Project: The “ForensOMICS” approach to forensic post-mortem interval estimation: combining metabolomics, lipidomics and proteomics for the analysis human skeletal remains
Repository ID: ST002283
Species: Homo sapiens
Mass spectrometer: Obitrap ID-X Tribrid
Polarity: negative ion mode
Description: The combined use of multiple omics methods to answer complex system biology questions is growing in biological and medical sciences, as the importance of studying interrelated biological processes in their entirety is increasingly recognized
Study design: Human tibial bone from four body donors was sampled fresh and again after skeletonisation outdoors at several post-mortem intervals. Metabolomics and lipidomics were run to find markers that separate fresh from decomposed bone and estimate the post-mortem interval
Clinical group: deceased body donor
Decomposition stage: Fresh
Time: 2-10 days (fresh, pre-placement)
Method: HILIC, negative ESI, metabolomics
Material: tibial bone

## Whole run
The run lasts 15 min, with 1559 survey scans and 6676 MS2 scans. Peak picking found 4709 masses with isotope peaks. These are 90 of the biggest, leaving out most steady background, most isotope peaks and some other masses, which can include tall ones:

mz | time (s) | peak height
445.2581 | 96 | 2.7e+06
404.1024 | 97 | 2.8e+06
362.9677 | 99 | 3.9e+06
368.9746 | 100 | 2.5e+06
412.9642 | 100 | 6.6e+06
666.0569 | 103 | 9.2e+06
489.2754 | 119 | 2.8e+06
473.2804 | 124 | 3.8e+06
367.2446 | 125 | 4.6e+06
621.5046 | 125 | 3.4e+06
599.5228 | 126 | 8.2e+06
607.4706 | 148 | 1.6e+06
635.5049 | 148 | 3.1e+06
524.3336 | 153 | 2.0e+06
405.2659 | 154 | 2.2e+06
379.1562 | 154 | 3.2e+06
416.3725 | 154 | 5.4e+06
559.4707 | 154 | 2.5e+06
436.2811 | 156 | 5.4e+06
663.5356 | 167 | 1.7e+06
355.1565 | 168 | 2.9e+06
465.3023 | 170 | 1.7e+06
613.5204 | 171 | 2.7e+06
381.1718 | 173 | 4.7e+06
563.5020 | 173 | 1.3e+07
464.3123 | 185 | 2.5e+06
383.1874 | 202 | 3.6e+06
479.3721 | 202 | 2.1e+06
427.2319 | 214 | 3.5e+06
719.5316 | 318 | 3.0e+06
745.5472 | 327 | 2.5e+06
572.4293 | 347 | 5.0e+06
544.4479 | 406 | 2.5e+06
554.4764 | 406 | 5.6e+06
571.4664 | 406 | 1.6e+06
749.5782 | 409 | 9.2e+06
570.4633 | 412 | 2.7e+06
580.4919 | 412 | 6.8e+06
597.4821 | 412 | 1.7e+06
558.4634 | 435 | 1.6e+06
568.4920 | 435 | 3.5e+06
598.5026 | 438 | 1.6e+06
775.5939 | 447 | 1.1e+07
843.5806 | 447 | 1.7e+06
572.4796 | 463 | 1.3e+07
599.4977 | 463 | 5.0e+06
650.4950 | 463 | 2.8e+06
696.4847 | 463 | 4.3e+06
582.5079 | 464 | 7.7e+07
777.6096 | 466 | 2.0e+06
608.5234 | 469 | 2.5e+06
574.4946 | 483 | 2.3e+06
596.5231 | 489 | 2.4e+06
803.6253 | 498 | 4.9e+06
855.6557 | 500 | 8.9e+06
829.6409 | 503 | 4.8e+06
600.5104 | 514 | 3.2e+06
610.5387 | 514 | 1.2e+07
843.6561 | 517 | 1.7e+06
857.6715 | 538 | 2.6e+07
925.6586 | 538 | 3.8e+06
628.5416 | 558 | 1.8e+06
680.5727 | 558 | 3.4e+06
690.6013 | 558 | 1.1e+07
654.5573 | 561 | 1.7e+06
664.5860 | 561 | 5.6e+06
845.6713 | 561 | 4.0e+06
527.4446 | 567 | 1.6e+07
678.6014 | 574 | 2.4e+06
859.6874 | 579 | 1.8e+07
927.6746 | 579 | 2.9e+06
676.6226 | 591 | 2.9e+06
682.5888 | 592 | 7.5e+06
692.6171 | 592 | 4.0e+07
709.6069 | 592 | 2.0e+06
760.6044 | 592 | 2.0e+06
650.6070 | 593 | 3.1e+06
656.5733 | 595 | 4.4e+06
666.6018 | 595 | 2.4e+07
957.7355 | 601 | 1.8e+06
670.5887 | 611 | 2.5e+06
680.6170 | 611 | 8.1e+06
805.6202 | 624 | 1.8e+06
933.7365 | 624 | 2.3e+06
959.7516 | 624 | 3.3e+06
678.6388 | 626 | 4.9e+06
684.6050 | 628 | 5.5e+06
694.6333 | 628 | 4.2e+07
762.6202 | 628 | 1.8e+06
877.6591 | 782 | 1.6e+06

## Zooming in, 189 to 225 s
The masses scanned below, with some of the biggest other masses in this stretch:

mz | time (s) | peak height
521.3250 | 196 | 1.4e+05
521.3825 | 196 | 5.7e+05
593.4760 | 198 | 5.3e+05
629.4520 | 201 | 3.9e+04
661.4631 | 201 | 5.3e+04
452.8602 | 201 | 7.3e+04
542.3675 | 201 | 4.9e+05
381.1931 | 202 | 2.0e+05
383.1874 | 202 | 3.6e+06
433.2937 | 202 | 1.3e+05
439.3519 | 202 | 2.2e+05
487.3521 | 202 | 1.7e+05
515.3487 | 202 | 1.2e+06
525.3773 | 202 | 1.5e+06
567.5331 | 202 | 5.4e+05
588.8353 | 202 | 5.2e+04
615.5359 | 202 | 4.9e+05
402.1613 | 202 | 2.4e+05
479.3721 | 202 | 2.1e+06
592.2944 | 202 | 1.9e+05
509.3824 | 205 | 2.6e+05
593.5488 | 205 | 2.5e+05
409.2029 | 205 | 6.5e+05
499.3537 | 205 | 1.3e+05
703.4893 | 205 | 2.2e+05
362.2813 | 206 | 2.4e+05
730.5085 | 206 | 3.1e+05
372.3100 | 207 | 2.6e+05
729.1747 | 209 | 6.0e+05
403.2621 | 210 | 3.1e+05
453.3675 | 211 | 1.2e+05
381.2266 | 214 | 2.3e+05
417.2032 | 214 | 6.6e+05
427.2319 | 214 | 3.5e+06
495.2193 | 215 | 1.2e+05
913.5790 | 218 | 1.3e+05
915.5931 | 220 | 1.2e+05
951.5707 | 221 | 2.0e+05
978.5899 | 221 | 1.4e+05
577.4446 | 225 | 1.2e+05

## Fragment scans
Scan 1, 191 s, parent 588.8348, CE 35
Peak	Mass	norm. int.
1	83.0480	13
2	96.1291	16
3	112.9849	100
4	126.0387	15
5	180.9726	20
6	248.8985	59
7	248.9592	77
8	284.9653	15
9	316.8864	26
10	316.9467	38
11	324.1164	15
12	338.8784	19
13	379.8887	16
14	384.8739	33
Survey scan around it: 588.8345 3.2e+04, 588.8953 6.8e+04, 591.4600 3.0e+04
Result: Reads as inorganic or metal-containing ion. Estimated probability 0.80. The spectrum may be mixed.

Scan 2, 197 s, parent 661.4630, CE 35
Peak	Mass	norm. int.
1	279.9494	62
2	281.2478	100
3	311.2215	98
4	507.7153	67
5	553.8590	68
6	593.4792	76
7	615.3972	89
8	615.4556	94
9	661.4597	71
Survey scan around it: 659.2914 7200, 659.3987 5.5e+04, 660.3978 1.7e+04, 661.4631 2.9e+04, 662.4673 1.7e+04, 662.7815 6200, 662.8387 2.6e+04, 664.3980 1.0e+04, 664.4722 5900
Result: Tentative composition C37H66NaO8-. This ion alone may not settle the call. Estimated probability 0.73.
Peak formulas, by exact mass: 661.4597 precursor; 615.4556 C36H64NaO6- (loss of CH2O2)

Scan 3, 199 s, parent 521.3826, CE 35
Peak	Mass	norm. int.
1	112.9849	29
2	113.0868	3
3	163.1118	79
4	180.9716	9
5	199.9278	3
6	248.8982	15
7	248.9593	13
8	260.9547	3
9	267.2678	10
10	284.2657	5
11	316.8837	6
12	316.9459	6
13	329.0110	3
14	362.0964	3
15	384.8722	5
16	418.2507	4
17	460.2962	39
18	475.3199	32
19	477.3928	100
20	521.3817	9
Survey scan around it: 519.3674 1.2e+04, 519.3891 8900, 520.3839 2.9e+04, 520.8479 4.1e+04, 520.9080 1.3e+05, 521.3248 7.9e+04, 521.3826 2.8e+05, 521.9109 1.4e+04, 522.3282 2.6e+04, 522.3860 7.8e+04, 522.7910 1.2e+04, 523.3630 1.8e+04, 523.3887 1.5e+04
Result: Tentative composition C31H53O6-. Estimated probability 0.67.
Peak formulas, by exact mass: 521.3817 precursor; 477.3928 C30H53O4- (loss of CO2); 267.2678 C18H35O-; 163.1118 C11H15O-

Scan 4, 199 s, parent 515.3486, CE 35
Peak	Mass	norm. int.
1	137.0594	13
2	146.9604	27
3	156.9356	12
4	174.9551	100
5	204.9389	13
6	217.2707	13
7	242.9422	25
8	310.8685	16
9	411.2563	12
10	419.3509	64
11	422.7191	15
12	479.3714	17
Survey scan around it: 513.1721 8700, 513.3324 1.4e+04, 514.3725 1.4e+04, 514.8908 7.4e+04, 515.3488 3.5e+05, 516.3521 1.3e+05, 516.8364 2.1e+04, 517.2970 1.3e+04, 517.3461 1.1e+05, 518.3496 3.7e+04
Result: Tentative composition C29H52ClO5-. This ion alone may not settle the call. Some main peaks are unassigned, so the spectrum may be mixed.

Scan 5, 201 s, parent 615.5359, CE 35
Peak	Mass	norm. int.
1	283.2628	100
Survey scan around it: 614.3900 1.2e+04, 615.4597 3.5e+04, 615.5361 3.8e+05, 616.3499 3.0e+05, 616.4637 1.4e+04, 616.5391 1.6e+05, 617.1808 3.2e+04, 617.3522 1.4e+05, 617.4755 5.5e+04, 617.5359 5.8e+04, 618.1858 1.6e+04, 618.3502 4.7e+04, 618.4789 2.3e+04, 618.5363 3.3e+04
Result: Composition C40H71O4-; not identified further. This scan alone may not settle the call. Estimated probability 0.92.
Peak formulas, by exact mass: 283.2628 C18H35O2-

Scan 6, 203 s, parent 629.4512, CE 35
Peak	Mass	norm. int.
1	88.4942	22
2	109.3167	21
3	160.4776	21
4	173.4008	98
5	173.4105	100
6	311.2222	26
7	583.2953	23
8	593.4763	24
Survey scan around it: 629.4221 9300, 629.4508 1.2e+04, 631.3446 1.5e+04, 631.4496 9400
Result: Composition C36H66ClO6-; not identified further. This ion alone may not settle the call. Some main peaks are unassigned, so the spectrum may be mixed.

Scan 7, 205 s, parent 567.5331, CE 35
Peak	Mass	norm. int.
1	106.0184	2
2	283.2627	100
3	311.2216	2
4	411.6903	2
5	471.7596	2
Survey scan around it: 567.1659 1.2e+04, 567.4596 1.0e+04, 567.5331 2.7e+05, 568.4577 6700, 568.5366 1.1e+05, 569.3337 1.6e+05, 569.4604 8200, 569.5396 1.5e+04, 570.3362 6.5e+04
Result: Tentative composition C36H71O4-. Estimated probability 0.85.
Peak formulas, by exact mass: 283.2627 C18H35O2-

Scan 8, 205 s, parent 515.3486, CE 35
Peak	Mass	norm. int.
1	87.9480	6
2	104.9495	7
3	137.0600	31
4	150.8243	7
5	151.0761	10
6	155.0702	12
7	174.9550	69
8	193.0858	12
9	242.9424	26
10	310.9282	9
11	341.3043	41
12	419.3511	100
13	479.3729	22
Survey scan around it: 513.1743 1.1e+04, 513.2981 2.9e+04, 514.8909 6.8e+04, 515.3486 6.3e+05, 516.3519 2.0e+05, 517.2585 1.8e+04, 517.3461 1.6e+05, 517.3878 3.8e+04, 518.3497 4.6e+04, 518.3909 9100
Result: Tentative composition C29H52ClO5-. Estimated probability 0.67.
Peak formulas, by exact mass: 479.3729 C29H51O5- (loss of HCl); 419.3511 C27H47O3- (loss of C2H5ClO2); 341.3043 C21H41O3-; 193.0858 C11H13O3-; 155.0702 C8H11O3-; 151.0761 C9H11O2-; 137.0600 C8H9O2-

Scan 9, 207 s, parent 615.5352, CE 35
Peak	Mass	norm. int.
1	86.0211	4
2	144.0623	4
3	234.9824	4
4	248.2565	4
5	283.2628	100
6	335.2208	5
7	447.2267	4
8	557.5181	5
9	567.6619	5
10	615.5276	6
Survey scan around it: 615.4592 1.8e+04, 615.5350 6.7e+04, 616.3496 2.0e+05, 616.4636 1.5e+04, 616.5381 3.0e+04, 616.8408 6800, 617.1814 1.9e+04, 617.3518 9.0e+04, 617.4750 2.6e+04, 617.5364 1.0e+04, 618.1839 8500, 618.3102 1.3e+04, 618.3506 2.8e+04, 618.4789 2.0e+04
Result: Ion C38H72NaO4-, likely [M+Na-2H]- of C38H74O4; structure open. Estimated probability 0.82. Likely class: Fatty Acyls. This ion alone may not settle the call.
Peak formulas, by exact mass: 615.5276 precursor; 283.2628 C18H35O2-

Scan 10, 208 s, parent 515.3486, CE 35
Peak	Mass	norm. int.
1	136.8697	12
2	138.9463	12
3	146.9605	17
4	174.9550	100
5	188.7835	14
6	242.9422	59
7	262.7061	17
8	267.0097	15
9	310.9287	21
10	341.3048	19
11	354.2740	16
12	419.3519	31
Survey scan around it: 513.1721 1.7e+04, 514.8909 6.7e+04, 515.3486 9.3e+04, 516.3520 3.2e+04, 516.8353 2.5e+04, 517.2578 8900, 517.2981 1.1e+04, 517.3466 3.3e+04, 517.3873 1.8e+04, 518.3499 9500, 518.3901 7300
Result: Tentative composition C29H52ClO5-. This ion alone may not settle the call. Some main peaks are unassigned, so the spectrum may be mixed.

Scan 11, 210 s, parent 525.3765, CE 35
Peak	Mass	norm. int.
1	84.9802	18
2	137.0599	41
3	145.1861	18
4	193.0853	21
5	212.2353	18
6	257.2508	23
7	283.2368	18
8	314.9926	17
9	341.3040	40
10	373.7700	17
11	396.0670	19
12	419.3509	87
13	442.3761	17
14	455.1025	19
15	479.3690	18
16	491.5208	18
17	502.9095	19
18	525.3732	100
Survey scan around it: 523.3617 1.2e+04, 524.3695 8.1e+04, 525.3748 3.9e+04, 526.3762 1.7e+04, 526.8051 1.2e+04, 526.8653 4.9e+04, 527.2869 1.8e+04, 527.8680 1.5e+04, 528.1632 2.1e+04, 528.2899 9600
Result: Comes out with scan 4, and the two masses fit one molecule, C29H52O5, as [M+Cl]- there and [M+HCOO]- here. The ion is then C30H53O7-.

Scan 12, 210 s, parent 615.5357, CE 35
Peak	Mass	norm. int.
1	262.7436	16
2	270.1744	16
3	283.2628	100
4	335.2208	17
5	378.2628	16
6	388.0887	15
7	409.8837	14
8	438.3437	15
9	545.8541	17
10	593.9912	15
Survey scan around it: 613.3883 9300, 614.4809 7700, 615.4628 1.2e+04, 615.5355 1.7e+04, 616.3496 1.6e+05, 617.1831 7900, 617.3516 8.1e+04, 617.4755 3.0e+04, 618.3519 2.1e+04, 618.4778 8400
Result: Tentative composition C38H72NaO4-. This ion alone may not settle the call. Some main peaks are unassigned, so the spectrum may be mixed.

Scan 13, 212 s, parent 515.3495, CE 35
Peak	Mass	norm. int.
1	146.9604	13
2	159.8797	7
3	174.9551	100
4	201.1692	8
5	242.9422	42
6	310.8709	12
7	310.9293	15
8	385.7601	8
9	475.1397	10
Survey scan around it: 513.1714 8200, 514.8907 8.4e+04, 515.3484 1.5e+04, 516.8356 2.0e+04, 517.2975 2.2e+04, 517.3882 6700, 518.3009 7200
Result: Tentative composition C29H52ClO5-. This ion alone may not settle the call. Some main peaks are unassigned, so the spectrum may be mixed. The spectrum may be mixed.

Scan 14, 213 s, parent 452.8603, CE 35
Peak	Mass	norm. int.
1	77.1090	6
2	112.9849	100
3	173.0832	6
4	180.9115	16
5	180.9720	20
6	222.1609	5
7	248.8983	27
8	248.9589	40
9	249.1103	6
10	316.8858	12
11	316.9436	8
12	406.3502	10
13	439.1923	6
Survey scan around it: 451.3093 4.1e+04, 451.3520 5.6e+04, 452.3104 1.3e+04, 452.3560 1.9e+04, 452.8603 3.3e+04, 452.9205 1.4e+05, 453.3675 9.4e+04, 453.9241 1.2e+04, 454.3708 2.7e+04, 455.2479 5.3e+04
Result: Reads as inorganic or metal-containing ion. Estimated probability 0.80. The spectrum may be mixed.

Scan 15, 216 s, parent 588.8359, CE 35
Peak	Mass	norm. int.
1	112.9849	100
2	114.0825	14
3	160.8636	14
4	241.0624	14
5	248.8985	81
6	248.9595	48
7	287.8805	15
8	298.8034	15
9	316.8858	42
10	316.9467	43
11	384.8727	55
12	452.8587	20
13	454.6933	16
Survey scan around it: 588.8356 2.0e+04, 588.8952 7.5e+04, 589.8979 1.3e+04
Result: Reads as inorganic or metal-containing ion. Estimated probability 0.80. The spectrum may be mixed.

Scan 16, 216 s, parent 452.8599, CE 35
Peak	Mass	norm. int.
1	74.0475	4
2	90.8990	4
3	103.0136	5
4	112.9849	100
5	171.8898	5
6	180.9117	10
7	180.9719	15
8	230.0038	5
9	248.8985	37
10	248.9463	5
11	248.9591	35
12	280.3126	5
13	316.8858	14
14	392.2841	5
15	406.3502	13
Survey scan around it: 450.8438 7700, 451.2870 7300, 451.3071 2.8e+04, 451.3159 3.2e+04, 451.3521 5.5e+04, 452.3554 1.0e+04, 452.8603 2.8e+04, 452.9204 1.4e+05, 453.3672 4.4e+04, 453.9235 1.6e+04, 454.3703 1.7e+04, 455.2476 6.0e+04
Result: Reads as inorganic or metal-containing ion. Estimated probability 0.80. The spectrum may be mixed.

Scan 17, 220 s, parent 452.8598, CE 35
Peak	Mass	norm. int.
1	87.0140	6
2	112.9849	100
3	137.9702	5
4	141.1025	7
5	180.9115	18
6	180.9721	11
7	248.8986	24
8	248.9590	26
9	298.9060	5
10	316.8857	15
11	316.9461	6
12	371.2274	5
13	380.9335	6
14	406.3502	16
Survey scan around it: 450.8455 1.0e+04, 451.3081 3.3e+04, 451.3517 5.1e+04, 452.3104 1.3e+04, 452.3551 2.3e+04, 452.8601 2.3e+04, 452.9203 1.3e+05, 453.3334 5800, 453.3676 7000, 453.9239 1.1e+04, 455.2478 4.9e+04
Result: Reads as inorganic or metal-containing ion. Estimated probability 0.80. The spectrum may be mixed.

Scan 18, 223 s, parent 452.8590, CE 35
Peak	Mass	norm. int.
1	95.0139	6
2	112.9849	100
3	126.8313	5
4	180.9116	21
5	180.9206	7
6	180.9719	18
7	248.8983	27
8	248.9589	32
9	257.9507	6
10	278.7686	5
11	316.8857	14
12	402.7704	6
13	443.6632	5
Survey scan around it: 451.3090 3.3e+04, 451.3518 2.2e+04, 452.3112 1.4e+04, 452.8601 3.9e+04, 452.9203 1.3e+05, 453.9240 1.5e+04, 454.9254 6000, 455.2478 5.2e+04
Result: Reads as inorganic or metal-containing ion. Estimated probability 0.80. The spectrum may be mixed.

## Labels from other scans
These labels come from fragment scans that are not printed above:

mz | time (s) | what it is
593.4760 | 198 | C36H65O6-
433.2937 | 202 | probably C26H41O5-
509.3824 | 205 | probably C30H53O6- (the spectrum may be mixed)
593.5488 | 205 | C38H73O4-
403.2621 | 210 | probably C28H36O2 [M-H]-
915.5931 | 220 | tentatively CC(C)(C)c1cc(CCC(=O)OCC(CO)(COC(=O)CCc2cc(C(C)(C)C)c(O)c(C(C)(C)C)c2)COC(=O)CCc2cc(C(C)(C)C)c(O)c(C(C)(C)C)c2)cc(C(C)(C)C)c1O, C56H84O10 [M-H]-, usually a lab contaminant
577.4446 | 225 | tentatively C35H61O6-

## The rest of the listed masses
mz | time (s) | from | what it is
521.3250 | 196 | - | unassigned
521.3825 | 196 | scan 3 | tentatively C31H53O6-
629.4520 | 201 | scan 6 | probably C36H66ClO6- (the spectrum may be mixed)
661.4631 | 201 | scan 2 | tentatively C37H66NaO8-
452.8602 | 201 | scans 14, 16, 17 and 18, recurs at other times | probably an inorganic or metal-containing ion (perhaps background, or a peak's tail)
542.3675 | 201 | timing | probably [M+NO3]- of the molecule that gives 525.3773 (C29H52O5)
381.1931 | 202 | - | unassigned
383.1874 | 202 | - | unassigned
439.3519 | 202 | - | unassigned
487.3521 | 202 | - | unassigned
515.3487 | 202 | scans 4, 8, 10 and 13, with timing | probably [M+Cl]- of the molecule that gives 525.3773 (C29H52O5)
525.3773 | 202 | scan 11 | probably C30H53O7-, which with 479.3721, 515.3487 and 542.3675 fits [M+HCOO]- of C29H52O5
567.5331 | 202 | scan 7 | tentatively C36H71O4-
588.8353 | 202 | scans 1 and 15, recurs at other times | probably an inorganic or metal-containing ion (perhaps background, or a peak's tail)
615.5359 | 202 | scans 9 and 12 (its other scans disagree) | probably C38H74O4 [M+Na-2H]-
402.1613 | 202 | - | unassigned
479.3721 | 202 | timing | probably [M-H]- of the molecule that gives 525.3773 (C29H52O5)
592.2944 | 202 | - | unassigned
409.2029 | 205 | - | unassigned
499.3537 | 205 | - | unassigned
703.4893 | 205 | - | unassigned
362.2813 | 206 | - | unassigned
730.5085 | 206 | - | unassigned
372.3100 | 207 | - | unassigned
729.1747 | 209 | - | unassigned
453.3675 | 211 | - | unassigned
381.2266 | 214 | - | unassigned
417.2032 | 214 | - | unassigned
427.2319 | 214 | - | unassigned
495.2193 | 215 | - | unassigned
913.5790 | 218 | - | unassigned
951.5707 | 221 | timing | probably [M+Cl]- of the molecule that gives 915.5931 (C56H84O10), usually a lab contaminant
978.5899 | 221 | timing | probably [M+NO3]- of the molecule that gives 915.5931 (C56H84O10), usually a lab contaminant

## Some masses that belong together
- At 202 s, 4 masses probably come from one molecule, C29H52O5: 525.3773 [M+HCOO]-, 479.3721 [M-H]-, 515.3487 [M+Cl]- and 542.3675 [M+NO3]-.
- At 220 s, 3 masses probably come from one molecule, tentatively CC(C)(C)c1cc(CCC(=O)OCC(CO)(COC(=O)CCc2cc(C(C)(C)C)c(O)c(C(C)(C)C)c2)COC(=O)CCc2cc(C(C)(C)C)c(O)c(C(C)(C)C)c2)cc(C(C)(C)C)c1O (C56H84O10), usually a lab contaminant: 915.5931 [M-H]-, 951.5707 [M+Cl]- and 978.5899 [M+NO3]-.